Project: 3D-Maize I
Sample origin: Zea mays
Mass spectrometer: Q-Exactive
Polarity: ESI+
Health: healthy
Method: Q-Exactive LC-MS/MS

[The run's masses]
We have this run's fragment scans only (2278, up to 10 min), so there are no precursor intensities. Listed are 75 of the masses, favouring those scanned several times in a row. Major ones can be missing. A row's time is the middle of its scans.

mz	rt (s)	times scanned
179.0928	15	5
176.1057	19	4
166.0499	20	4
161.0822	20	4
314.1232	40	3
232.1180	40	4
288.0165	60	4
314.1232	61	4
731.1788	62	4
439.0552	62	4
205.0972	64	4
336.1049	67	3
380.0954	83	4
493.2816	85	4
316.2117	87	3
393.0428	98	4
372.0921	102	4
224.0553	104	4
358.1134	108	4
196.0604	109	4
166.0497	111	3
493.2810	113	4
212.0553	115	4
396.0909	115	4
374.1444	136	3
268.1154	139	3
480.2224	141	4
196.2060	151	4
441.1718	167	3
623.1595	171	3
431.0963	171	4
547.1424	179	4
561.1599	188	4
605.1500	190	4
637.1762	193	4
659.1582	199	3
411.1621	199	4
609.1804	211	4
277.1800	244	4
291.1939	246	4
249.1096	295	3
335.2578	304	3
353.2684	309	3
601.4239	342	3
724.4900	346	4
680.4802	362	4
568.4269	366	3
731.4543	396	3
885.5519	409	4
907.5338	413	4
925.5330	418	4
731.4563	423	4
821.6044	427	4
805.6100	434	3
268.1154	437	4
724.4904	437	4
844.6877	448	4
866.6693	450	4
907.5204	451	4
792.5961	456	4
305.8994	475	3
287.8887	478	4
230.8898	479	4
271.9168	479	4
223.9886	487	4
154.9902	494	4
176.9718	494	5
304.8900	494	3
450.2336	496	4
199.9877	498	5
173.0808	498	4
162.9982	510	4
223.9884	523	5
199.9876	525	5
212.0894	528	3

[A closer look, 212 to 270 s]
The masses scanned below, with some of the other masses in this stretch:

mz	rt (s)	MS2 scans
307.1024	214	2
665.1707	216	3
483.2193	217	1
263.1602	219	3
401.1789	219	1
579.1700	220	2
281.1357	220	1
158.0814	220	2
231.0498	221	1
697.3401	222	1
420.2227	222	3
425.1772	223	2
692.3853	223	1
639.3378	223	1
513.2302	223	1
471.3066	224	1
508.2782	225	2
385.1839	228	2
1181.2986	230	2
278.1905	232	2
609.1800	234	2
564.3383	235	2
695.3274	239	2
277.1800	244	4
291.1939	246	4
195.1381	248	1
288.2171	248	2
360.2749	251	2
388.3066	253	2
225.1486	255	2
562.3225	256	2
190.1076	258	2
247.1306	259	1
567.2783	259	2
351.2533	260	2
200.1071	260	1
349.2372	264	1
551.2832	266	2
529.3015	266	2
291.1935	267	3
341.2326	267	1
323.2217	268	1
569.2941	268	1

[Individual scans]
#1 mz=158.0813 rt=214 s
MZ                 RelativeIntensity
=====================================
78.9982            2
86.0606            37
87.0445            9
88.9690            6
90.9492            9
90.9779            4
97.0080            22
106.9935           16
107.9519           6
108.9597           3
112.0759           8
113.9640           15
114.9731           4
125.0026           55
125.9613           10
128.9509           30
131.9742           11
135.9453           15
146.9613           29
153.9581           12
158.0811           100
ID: The ion is C7H12NO3+. Another ion of the same compound would help confirm this. Much of the strong signal is not assigned to this ion.

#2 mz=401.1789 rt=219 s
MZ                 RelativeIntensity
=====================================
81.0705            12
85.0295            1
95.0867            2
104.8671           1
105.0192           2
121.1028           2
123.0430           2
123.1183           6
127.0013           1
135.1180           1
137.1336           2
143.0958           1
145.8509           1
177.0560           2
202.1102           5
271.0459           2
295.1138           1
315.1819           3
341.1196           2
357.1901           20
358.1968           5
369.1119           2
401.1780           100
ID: Likely formula C17H30O9 ([M+Na]+, ion C17H30NaO9+). A better scan would help confirm this.
Chance of each structure for C17H30O9 [M+Na]+: CCCCCCCCOC1OC(COC(=O)CC(=O)O)C(O)C(O)C1O (in silico) (0.16) | none of these (0.84)
Assigned peaks: m/z 81.0705 C6H9+ | m/z 85.0295 C4H5O2+ | m/z 105.0192 C3H5O4+ | m/z 127.0013 C3H4NaO4+ | m/z 135.1180 C10H15+ | m/z 137.1336 C10H17+ | m/z 315.1819 C16H27O6+ loss of CH3NaO3 | m/z 341.1196 C14H22NaO8+ loss of C3H8O | m/z 357.1901 C16H30NaO7+ loss of CO2 | m/z 401.1780 C17H30NaO9+ precursor

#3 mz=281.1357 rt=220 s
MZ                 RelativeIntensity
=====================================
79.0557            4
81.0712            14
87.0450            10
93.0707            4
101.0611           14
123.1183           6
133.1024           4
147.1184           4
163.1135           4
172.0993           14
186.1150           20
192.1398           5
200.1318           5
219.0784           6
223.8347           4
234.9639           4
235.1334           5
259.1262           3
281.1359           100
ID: Tentative composition C13H22NaO5+. Another ion of the same compound would help confirm this.

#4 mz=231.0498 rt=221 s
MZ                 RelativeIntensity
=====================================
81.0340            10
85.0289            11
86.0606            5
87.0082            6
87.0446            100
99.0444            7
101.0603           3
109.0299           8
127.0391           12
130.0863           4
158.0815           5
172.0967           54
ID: Tentative composition C9H11O7+.
Chance of each structure for C9H14O9 [M+H-2H2O]+: O=C(O)CC(=O)OCC1OC(O)C(O)C(O)C1O (0.27) | none of these (0.73)
Assigned peaks: m/z 81.0340 C5H5O+ loss of C4H6O6 | m/z 85.0289 C4H5O2+ loss of C5H6O5 | m/z 87.0082 C3H3O3+ loss of C6H8O4 | m/z 87.0446 C4H7O2+ loss of C5H4O5 | m/z 99.0444 C5H7O2+ loss of C4H4O5 | m/z 127.0391 C6H7O3+ loss of C3H4O4

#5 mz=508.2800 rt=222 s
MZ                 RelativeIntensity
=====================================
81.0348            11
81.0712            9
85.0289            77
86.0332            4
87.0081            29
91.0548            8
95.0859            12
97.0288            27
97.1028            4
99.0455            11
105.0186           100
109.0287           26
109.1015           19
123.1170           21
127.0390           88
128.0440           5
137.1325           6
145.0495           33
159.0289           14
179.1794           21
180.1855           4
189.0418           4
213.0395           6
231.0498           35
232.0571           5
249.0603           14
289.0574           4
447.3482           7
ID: Small ions: 137.1325 C10H17+, 123.1170 C9H15+, 109.1015 C8H13+, 109.0287 C6H5O2+, 105.0186 C3H5O4+, 97.0288 C5H5O2+, 95.0859 C7H11+, 91.0548 C7H7+, 87.0081 C3H3O3+, 85.0289 C4H5O2+. No formula scored well. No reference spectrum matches.

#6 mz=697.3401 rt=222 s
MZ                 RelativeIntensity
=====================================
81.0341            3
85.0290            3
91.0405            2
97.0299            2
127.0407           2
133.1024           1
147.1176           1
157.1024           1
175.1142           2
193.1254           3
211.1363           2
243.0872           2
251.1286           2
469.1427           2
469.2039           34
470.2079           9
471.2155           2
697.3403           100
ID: A weak lead: MGDG 24:4;O4, C33H54O14, [M+Na]+. Another ion of the same compound would help confirm this.
Assigned peaks: m/z 81.0341 C5H5O+ | m/z 85.0290 C4H5O2+ | m/z 243.0872 C11H15O6+ | m/z 251.1286 C14H19O4+ | m/z 469.2039 C21H34NaO10+ | m/z 697.3403 C33H54NaO14+ precursor

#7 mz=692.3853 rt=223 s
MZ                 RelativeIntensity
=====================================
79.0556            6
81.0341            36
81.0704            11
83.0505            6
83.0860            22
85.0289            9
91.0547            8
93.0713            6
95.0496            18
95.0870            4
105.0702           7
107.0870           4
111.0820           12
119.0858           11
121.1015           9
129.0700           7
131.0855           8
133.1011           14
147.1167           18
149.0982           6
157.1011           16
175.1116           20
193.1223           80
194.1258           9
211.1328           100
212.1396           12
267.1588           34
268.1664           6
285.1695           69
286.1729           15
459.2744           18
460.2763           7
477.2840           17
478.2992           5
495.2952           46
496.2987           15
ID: Elutes with scan 6, and the two masses fit one molecule, C33H54O14, as [M+Na]+ there and [M+NH4]+ here. Probably MGDG 24:4;O4, C33H54O14, as [M+NH4]+.
Assigned peaks: m/z 81.0341 C5H5O+ | m/z 81.0704 C6H9+ | m/z 83.0860 C6H11+ | m/z 85.0289 C4H5O2+ | m/z 91.0547 C7H7+ | m/z 95.0496 C6H7O+ | m/z 105.0702 C8H9+ | m/z 119.0858 C9H11+ | m/z 129.0700 C10H9+ | m/z 131.0855 C10H11+ | m/z 133.1011 C10H13+ | m/z 147.1167 C11H15+ | m/z 157.1011 C12H13+ | m/z 175.1116 C12H15O+ | m/z 193.1223 C12H17O2+ | m/z 211.1328 C12H19O3+ | m/z 267.1588 C15H23O4+ | m/z 285.1695 C15H25O5+ | m/z 478.2992 C23H44NO9+ | m/z 495.2952 C27H43O8+ loss of C6H15NO6

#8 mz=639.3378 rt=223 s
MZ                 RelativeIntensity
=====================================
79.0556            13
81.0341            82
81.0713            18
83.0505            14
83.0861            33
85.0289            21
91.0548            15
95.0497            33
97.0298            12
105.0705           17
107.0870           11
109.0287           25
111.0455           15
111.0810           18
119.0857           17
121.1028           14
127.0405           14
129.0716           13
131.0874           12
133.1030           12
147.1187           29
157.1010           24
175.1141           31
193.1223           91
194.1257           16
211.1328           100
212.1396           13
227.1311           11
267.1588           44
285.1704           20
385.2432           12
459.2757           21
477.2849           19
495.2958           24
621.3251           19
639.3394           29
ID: Elutes with scan 7, and together they fit one molecule, C33H54O14, as [M+NH4]+ there and [M+H-2H2O]+ here. From this scan alone: Precursor loses C6H10O5 to 477.2849, C6H12O6 to 459.2757. Tentative formulas, best first: C33H51O12+ 0.88. The first would be C33H50O12 as [M+H]+. Assuming C33H51O12+: peaks explained: 621.3251 C33H49O11+, 495.2958 C27H43O8+, 477.2849 C27H41O7+, 459.2757 C27H39O6+, 385.2432 C17H37O9+, 285.1704 C15H25O5+, 267.1588 C15H23O4+, 211.1328 C12H19O3+, 193.1223 C12H17O2+, 157.1010 C12H13+, 119.0857 C9H11+, 111.0810 C7H11O+, 109.0287 C6H5O2+, 105.0705 C8H9+, 95.0497 C6H7O+, 91.0548 C7H7+, 85.0289 C4H5O2+, 83.0861 C6H11+, 81.0341 C5H5O+. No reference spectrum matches.

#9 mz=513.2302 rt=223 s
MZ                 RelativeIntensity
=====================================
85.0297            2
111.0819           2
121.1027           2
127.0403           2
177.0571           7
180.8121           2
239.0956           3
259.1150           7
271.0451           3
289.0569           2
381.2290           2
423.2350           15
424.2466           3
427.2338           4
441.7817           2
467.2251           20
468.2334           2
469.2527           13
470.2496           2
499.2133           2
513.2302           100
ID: Likely formula C23H38O11 ([M+Na]+, ion C23H38NaO11+). Another ion of the same compound would help confirm this.
Assigned peaks: m/z 259.1150 C10H20NaO6+ | m/z 271.0451 C11H11O8+ | m/z 289.0569 C11H13O9+ | m/z 381.2290 C21H33O6+ loss of C2H5NaO5 | m/z 423.2350 C21H36NaO7+ loss of C2H2O4 | m/z 427.2338 C22H35O8+ loss of CH3NaO3 | m/z 467.2251 C22H36NaO9+ loss of CH2O2 | m/z 499.2133 C22H36NaO11+ loss of CH2 | m/z 513.2302 C23H38NaO11+ precursor

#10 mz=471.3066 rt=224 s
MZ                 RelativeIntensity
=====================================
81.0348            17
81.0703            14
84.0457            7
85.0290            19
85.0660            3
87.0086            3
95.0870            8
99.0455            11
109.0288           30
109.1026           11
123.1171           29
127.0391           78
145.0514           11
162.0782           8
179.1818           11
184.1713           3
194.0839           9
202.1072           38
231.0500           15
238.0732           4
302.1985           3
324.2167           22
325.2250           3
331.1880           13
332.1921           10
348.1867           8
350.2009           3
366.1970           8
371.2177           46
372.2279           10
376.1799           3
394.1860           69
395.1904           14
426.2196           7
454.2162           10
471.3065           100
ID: Tentative composition C24H43N2O7+. A better scan would help confirm this.
Assigned peaks: m/z 81.0703 C6H9+ | m/z 85.0290 C4H5O2+ | m/z 87.0086 C3H3O3+ | m/z 109.0288 C6H5O2+ | m/z 123.1171 C9H15+ | m/z 127.0391 C6H7O3+ | m/z 162.0782 C9H10N2O+• | m/z 194.0839 C13H10N2+• | m/z 202.1072 C9H16NO4+ | m/z 231.0500 C9H11O7+ | m/z 324.2167 C18H30NO4+ loss of C6H13NO3 | m/z 331.1880 C15H27N2O6+ loss of C9H16O | m/z 371.2177 C18H31N2O6+ loss of C6H12O | m/z 372.2279 C18H32N2O6+• | m/z 471.3065 C24H43N2O7+ precursor

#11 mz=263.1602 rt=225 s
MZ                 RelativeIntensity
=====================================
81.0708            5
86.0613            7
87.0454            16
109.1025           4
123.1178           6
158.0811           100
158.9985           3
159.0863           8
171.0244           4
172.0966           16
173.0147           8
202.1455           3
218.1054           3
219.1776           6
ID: Tentative composition C11H23N2O5+. A better scan would help confirm this.
Assigned peaks: m/z 81.0708 C6H9+ loss of C5H14N2O5 | m/z 123.1178 C9H15+ loss of C2H8N2O5 | m/z 158.0811 C7H12NO3+ loss of C4H11NO2 | m/z 172.0966 C8H14NO3+ loss of C3H9NO2

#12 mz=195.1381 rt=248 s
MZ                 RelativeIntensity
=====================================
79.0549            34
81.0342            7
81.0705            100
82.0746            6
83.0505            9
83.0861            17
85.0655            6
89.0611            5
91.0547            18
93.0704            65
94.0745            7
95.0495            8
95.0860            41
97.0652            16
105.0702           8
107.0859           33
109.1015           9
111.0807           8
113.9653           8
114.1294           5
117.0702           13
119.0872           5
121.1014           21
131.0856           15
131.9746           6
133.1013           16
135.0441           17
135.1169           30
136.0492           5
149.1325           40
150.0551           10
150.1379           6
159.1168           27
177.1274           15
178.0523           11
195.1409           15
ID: The ion is C12H19O2+.
Assigned peaks: m/z 79.0549 C6H7+ loss of C6H12O2 | m/z 81.0342 C5H5O+ loss of C7H14O | m/z 81.0705 C6H9+ loss of C6H10O2 | m/z 83.0861 C6H11+ loss of C6H8O2 | m/z 85.0655 C5H9O+ loss of C7H10O | m/z 91.0547 C7H7+ loss of C5H12O2 | m/z 93.0704 C7H9+ loss of C5H10O2 | m/z 95.0495 C6H7O+ loss of C6H12O | m/z 95.0860 C7H11+ loss of C5H8O2 | m/z 97.0652 C6H9O+ loss of C6H10O | m/z 105.0702 C8H9+ loss of C4H10O2 | m/z 107.0859 C8H11+ loss of C4H8O2 | m/z 109.1015 C8H13+ loss of C4H6O2 | m/z 111.0807 C7H11O+ loss of C5H8O | m/z 117.0702 C9H9+ | m/z 131.0856 C10H11+ | m/z 133.1013 C10H13+ loss of C2H6O2 | m/z 135.1169 C10H15+ loss of C2H4O2 | m/z 149.1325 C11H17+ loss of CH2O2 | m/z 159.1168 C12H15+ loss of 2 H2O | m/z 177.1274 C12H17O+ loss of H2O

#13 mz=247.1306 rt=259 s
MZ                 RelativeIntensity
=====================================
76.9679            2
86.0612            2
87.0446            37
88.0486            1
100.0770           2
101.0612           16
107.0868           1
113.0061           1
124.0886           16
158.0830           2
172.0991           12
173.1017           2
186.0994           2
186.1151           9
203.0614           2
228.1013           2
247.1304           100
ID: The ion is C13H20NaO3+. Another ion of the same compound would help confirm this.
Assigned peaks: m/z 87.0446 C4H7O2+ loss of C9H13NaO | m/z 247.1304 C13H20NaO3+ precursor

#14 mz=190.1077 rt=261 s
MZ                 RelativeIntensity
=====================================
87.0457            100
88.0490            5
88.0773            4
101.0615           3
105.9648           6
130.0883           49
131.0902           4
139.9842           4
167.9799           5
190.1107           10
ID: Tentative composition C8H16NO4+. A better scan would help confirm this. Much of the strong signal is not assigned to this ion.

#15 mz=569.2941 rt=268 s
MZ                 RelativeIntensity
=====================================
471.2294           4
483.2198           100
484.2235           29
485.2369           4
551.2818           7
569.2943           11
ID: Likely formula C27H46O11 ([M+Na]+, ion C27H46NaO11+).
Assigned peaks: m/z 483.2198 C22H36NaO10+ loss of C5H10O | m/z 551.2818 C27H44NaO10+ loss of H2O | m/z 569.2943 C27H46NaO11+ precursor

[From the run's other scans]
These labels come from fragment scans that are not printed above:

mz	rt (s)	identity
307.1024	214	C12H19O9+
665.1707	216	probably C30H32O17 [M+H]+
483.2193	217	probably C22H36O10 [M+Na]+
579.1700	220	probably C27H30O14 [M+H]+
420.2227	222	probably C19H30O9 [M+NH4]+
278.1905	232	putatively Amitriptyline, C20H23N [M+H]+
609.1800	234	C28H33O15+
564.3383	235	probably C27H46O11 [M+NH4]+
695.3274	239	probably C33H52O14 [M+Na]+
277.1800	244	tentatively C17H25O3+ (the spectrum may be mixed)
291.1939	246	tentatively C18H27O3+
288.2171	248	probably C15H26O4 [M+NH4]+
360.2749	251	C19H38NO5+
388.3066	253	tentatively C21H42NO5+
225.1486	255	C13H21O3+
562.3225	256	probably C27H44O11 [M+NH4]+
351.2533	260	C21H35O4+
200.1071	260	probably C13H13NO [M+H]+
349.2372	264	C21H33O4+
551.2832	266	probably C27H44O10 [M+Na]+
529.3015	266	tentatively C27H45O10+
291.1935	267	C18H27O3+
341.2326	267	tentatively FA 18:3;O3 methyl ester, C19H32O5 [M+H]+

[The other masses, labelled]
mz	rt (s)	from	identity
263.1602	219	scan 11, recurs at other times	tentatively C11H23N2O5+ (perhaps background, or a peak's tail)
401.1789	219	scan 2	probably C17H30O9 [M+Na]+
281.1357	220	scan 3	tentatively C13H22NaO5+
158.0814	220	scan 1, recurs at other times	probably C7H12NO3+ (the spectrum may be mixed) (perhaps background, or a peak's tail)
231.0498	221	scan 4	tentatively C9H11O7+
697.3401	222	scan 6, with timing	probably [M+Na]+ of the molecule that gives 692.3853 (likely MGDG 24:4;O4)
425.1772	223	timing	probably [M+Na]+ of the molecule that gives 420.2227 (C19H30O9)
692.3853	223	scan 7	likely MGDG 24:4;O4, C33H54O14 [M+NH4]+
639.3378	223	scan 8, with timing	probably [M+H-2H2O]+ of the molecule that gives 692.3853 (likely MGDG 24:4;O4)
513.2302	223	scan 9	probably C23H38O11 [M+Na]+
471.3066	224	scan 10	tentatively C24H43N2O7+
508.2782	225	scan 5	unlabelled
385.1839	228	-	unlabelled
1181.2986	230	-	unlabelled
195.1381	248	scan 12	C12H19O2+
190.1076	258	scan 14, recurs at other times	tentatively C8H16NO4+ (the spectrum may be mixed) (perhaps background, or a peak's tail)
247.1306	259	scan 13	probably C13H20NaO3+
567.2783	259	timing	probably [M+Na]+ of the molecule that gives 562.3225 (C27H44O11)
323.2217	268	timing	probably [M+H-H2O]+ of the molecule that gives 341.2326 (tentatively FA 18:3;O3 methyl ester)
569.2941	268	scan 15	probably C27H46O11 [M+Na]+

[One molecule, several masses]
- At 222 s, 2 masses probably come from one molecule, C19H30O9: 420.2227 [M+NH4]+ and 425.1772 [M+Na]+.
- At 223 s, 3 masses probably come from one molecule, likely MGDG 24:4;O4 (C33H54O14): 692.3853 [M+NH4]+, 697.3401 [M+Na]+ and 639.3378 [M+H-2H2O]+.
- At 256 s, 2 masses probably come from one molecule, C27H44O11: 562.3225 [M+NH4]+ and 567.2783 [M+Na]+.
- At 267 s, 2 masses probably come from one molecule, tentatively FA 18:3;O3 methyl ester (C19H32O5): 341.2326 [M+H]+ and 323.2217 [M+H-H2O]+.